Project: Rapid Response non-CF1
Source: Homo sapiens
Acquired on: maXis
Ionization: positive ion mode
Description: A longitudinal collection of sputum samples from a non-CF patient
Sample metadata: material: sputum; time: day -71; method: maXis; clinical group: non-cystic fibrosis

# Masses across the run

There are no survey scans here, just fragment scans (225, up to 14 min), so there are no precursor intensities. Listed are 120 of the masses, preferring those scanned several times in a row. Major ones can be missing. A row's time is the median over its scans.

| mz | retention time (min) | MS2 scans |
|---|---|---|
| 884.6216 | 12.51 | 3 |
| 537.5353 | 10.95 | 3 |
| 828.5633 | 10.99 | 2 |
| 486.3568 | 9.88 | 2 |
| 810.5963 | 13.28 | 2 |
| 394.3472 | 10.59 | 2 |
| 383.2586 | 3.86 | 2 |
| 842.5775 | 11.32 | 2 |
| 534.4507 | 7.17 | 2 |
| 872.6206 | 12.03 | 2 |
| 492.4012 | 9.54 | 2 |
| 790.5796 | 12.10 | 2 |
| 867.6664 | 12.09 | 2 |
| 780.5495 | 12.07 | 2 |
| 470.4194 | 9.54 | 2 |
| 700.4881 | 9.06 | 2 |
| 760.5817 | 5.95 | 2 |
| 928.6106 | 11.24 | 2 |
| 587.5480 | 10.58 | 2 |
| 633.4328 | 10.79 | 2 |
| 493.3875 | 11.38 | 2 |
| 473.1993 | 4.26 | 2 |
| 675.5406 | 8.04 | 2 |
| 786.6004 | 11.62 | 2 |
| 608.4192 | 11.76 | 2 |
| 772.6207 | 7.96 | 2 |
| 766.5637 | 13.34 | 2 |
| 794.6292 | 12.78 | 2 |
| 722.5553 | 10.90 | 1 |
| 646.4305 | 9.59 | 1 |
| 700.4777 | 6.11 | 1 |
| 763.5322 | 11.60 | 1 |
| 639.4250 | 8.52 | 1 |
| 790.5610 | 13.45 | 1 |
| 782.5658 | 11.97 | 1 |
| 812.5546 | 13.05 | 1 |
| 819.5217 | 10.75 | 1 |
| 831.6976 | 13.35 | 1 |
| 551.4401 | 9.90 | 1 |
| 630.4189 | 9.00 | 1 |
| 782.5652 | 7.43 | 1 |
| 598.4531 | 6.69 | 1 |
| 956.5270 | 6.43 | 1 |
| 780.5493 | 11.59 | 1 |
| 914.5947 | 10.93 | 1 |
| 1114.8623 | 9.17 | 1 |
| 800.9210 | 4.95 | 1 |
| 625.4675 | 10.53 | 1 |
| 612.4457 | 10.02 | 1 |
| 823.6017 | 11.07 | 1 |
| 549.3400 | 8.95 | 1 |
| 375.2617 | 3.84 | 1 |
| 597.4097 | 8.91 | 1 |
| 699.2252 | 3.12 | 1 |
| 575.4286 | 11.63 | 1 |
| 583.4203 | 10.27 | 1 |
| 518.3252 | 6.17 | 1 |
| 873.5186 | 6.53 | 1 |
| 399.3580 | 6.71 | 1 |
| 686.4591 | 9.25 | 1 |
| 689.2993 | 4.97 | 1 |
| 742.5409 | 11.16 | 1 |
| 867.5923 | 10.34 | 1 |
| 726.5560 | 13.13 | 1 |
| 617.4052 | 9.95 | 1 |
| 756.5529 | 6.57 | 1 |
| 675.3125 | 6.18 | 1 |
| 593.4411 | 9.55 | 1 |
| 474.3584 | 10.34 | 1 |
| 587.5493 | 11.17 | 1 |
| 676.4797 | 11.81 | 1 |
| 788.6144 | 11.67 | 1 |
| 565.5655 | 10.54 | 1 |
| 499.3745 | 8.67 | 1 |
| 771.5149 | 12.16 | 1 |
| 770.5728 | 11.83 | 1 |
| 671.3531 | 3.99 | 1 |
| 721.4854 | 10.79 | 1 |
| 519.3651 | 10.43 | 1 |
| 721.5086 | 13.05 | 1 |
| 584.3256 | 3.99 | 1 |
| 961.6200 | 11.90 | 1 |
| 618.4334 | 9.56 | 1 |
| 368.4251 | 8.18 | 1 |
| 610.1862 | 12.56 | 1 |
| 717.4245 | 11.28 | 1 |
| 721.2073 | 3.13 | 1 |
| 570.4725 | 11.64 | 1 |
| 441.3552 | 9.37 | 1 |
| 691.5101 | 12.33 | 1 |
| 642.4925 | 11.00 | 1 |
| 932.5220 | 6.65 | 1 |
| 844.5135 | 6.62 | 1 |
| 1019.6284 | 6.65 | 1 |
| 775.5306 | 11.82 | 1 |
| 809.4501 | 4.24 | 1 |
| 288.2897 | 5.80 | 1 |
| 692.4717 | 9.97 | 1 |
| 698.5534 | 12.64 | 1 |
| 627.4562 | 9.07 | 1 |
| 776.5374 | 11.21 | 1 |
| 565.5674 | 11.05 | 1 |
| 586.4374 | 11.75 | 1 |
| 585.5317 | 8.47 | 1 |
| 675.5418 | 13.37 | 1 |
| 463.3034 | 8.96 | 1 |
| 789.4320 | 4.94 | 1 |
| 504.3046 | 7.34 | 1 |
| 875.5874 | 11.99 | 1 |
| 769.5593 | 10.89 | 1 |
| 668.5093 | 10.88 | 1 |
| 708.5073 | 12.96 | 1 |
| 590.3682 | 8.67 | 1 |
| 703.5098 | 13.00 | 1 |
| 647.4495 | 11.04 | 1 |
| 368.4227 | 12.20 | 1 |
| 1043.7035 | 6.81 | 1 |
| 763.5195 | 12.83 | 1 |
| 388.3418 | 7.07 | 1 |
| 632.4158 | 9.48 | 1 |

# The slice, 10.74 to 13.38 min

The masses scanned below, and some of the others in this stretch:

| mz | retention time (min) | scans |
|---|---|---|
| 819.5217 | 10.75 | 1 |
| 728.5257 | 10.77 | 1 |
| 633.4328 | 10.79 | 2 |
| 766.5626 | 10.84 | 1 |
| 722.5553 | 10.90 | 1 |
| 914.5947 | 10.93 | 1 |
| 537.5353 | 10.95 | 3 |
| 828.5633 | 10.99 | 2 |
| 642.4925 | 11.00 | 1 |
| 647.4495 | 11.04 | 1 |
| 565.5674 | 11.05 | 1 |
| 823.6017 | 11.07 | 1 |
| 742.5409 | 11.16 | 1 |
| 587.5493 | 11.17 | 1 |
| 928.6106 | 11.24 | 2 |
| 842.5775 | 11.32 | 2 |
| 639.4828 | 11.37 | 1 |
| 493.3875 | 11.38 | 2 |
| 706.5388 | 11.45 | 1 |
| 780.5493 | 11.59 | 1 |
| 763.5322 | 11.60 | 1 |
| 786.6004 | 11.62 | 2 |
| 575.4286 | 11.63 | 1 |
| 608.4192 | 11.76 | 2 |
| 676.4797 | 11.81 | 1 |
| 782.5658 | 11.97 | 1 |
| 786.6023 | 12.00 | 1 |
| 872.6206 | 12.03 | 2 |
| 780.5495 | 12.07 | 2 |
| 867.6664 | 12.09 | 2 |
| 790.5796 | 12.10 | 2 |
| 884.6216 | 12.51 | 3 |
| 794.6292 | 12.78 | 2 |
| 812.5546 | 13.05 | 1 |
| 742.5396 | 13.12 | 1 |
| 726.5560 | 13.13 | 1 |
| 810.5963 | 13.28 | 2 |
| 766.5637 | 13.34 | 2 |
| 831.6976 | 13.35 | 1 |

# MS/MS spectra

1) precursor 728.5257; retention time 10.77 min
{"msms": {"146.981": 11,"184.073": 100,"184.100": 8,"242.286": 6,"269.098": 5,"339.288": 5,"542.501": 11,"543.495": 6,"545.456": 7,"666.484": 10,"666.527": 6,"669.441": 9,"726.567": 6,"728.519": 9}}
Probably PC 32:3, C40H74NO8P, as [M+H]+.
Peak assignments: m/z 339.288 C21H39O3+; m/z 543.495 C33H67O5+ (C7H8NO3P lost); m/z 545.456 C35H61O4+ (C5H14NO4P lost); m/z 666.484 C38H69NO6P+ (C2H6O2 lost); m/z 728.519 C40H75NO8P+ (precursor)

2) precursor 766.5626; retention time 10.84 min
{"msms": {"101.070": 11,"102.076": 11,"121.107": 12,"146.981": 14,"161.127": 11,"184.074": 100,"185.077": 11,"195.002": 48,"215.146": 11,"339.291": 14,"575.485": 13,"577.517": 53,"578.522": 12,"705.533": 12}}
Best ion formula, uncertain: C40H81NO10P+.
Peak assignments: m/z 339.291 C24H37N+•; m/z 575.485 C33H67O7+ (C7H14NO3P lost); m/z 577.517 C37H69O4+

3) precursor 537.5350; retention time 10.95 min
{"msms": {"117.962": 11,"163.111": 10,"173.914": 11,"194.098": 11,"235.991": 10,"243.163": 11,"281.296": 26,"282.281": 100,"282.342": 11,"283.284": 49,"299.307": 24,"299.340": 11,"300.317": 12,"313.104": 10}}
Best ion formula, uncertain: C34H69N2O2+.

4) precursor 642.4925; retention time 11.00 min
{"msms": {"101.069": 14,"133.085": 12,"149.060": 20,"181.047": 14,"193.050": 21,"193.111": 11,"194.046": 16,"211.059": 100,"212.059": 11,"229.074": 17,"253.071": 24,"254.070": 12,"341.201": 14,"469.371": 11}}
Best ion formula, uncertain: C36H68NO8+. This scan alone may not settle the call.
Peak assignments: m/z 149.060 C9H9O2+; m/z 193.050 C10H9O4+; m/z 211.059 C10H11O5+; m/z 229.074 C13H11NO3+•; m/z 253.071 C12H13O6+

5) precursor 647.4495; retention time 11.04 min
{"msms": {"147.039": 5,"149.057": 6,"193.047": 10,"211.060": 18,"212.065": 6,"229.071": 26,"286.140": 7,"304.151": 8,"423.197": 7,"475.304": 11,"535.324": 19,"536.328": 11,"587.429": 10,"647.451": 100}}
Best ion formula, uncertain: C36H64NaO8+. Another ion of the same compound would help confirm this.
Peak assignments: m/z 149.057 C7H10NaO2+; m/z 193.047 C8H10NaO4+; m/z 211.060 C10H11O5+; m/z 229.071 C10H13O6+; m/z 286.140 C14H22O6+•; m/z 423.197 C20H32NaO8+; m/z 475.304 C26H44NaO6+ (C10H20O2 lost); m/z 535.324 C28H48NaO8+ (C8H16 lost); m/z 536.328 C28H49NaO8+•; m/z 647.451 C36H64NaO8+ (precursor)

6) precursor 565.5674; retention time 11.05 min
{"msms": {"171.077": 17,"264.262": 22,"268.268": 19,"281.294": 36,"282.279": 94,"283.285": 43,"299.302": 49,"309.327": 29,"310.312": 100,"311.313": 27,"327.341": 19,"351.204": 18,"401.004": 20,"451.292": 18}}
Best ion formula, uncertain: C36H73N2O2+. This spectrum alone may not be enough to confirm it. Much of the strong signal is not assigned to this ion.

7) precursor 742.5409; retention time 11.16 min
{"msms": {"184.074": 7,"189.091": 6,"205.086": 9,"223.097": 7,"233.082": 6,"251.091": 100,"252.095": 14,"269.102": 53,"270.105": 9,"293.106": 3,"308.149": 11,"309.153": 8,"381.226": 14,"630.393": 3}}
Best ion formula, uncertain: C41H77NO8P+.
Peak assignments: m/z 189.091 C12H13O2+; m/z 205.086 C12H13O3+; m/z 223.097 C12H15O4+; m/z 233.082 C13H13O4+; m/z 251.091 C13H15O5+; m/z 308.149 C16H22NO5+

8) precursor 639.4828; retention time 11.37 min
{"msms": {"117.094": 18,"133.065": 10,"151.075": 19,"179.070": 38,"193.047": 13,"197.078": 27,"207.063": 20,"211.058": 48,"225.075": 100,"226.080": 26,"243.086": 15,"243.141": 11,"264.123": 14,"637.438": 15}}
Best ion formula, uncertain: C37H67O8+. Another ion of the same compound would help confirm this.

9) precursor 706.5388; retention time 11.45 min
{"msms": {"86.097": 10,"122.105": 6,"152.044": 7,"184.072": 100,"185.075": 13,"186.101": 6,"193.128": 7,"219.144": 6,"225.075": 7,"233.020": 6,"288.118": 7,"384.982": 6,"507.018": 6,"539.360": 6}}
Probably PC 30:0, C38H76NO8P, as [M+H]+.
Peak assignments: m/z 86.097 C5H12N+; m/z 225.075 C11H13O5+; m/z 233.020 C8H10O6P+

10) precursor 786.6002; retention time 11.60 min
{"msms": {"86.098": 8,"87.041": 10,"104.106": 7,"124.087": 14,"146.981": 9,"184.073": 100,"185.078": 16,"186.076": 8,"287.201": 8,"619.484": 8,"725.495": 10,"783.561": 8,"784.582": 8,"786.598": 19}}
Ion formula C44H85NO8P+; adduct and structure open.
Peak assignments: m/z 104.106 C5H14NO+; m/z 287.201 C19H27O2+; m/z 786.598 C44H85NO8P+ (precursor)

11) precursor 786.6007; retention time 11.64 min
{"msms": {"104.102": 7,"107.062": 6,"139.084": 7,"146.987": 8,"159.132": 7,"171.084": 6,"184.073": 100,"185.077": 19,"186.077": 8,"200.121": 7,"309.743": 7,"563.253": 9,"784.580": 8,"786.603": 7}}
Ion formula C44H85NO8P+; adduct and structure open.

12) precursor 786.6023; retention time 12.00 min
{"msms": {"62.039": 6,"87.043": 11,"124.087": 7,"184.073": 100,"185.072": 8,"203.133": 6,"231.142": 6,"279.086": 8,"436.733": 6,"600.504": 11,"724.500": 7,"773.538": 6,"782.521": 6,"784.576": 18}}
Ion formula C44H85NO8P+; adduct and structure open.

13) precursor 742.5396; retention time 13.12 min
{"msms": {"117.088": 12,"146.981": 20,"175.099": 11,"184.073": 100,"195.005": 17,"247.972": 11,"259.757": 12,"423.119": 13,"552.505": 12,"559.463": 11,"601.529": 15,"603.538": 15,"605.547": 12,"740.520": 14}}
Best ion formula, uncertain: C41H77NO8P+.
Peak assignments: m/z 175.099 C11H13NO+•; m/z 195.005 C5H8O6P+; m/z 247.972 C7H5O8P+•; m/z 601.529 C36H74O4P+ (C5H3NO4 lost); m/z 605.547 C39H73O4+ (C2H4NO4P lost)

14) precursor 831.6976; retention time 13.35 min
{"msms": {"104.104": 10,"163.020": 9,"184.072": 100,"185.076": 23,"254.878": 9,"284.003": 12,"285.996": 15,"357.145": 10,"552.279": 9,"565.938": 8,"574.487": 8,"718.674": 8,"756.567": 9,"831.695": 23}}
A weak lead: SM 42:1;O3, C47H95N2O7P, [M+H]+.
Peak assignments: m/z 718.674 C46H88NO4+; m/z 831.695 C47H96N2O7P+ (precursor)

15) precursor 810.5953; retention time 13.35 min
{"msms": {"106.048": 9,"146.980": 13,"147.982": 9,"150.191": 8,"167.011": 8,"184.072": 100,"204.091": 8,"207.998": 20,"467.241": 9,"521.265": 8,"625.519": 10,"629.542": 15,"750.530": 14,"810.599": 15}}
Best ion formula, uncertain: C46H85NO8P+. Likely class: Glycerophospholipids.
Peak assignments: m/z 167.011 C4H8O5P+; m/z 810.599 C46H85NO8P+ (precursor)

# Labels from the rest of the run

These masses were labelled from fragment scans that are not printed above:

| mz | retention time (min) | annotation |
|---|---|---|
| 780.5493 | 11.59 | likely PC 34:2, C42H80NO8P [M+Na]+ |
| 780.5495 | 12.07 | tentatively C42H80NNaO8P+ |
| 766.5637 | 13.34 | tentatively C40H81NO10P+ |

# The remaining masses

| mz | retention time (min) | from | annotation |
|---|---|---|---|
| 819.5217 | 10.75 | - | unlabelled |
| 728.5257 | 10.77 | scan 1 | likely PC 32:3, C40H74NO8P [M+H]+ |
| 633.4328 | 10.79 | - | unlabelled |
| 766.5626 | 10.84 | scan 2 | tentatively C40H81NO10P+ |
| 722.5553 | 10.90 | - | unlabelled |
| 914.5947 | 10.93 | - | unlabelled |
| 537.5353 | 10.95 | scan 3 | tentatively C34H69N2O2+ |
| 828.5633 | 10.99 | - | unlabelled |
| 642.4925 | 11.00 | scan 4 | tentatively C36H68NO8+ |
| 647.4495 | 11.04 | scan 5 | tentatively C36H64NaO8+ |
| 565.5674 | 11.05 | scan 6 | tentatively C36H73N2O2+ (the spectrum may be mixed) |
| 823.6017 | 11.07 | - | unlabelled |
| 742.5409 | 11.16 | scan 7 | tentatively C41H77NO8P+ |
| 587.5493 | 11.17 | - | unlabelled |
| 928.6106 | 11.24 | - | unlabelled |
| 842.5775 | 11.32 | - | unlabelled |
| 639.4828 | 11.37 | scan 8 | tentatively C37H67O8+ |
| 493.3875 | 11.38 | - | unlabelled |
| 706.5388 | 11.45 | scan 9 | likely PC 30:0, C38H76NO8P [M+H]+ |
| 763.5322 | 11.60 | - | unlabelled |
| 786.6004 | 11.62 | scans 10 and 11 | C44H85NO8P+ |
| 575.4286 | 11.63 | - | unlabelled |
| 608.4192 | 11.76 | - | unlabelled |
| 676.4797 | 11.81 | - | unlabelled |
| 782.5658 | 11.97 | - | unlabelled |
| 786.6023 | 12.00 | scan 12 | C44H85NO8P+ |
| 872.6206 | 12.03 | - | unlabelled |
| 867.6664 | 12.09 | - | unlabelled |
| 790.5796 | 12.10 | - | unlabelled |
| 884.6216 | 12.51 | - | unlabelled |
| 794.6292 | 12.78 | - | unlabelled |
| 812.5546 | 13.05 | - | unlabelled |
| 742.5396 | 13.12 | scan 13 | tentatively C41H77NO8P+ |
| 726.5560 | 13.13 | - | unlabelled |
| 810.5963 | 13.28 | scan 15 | tentatively C46H85NO8P+ |
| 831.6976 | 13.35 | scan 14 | tentatively SM 42:1;O3, C47H95N2O7P [M+H]+ |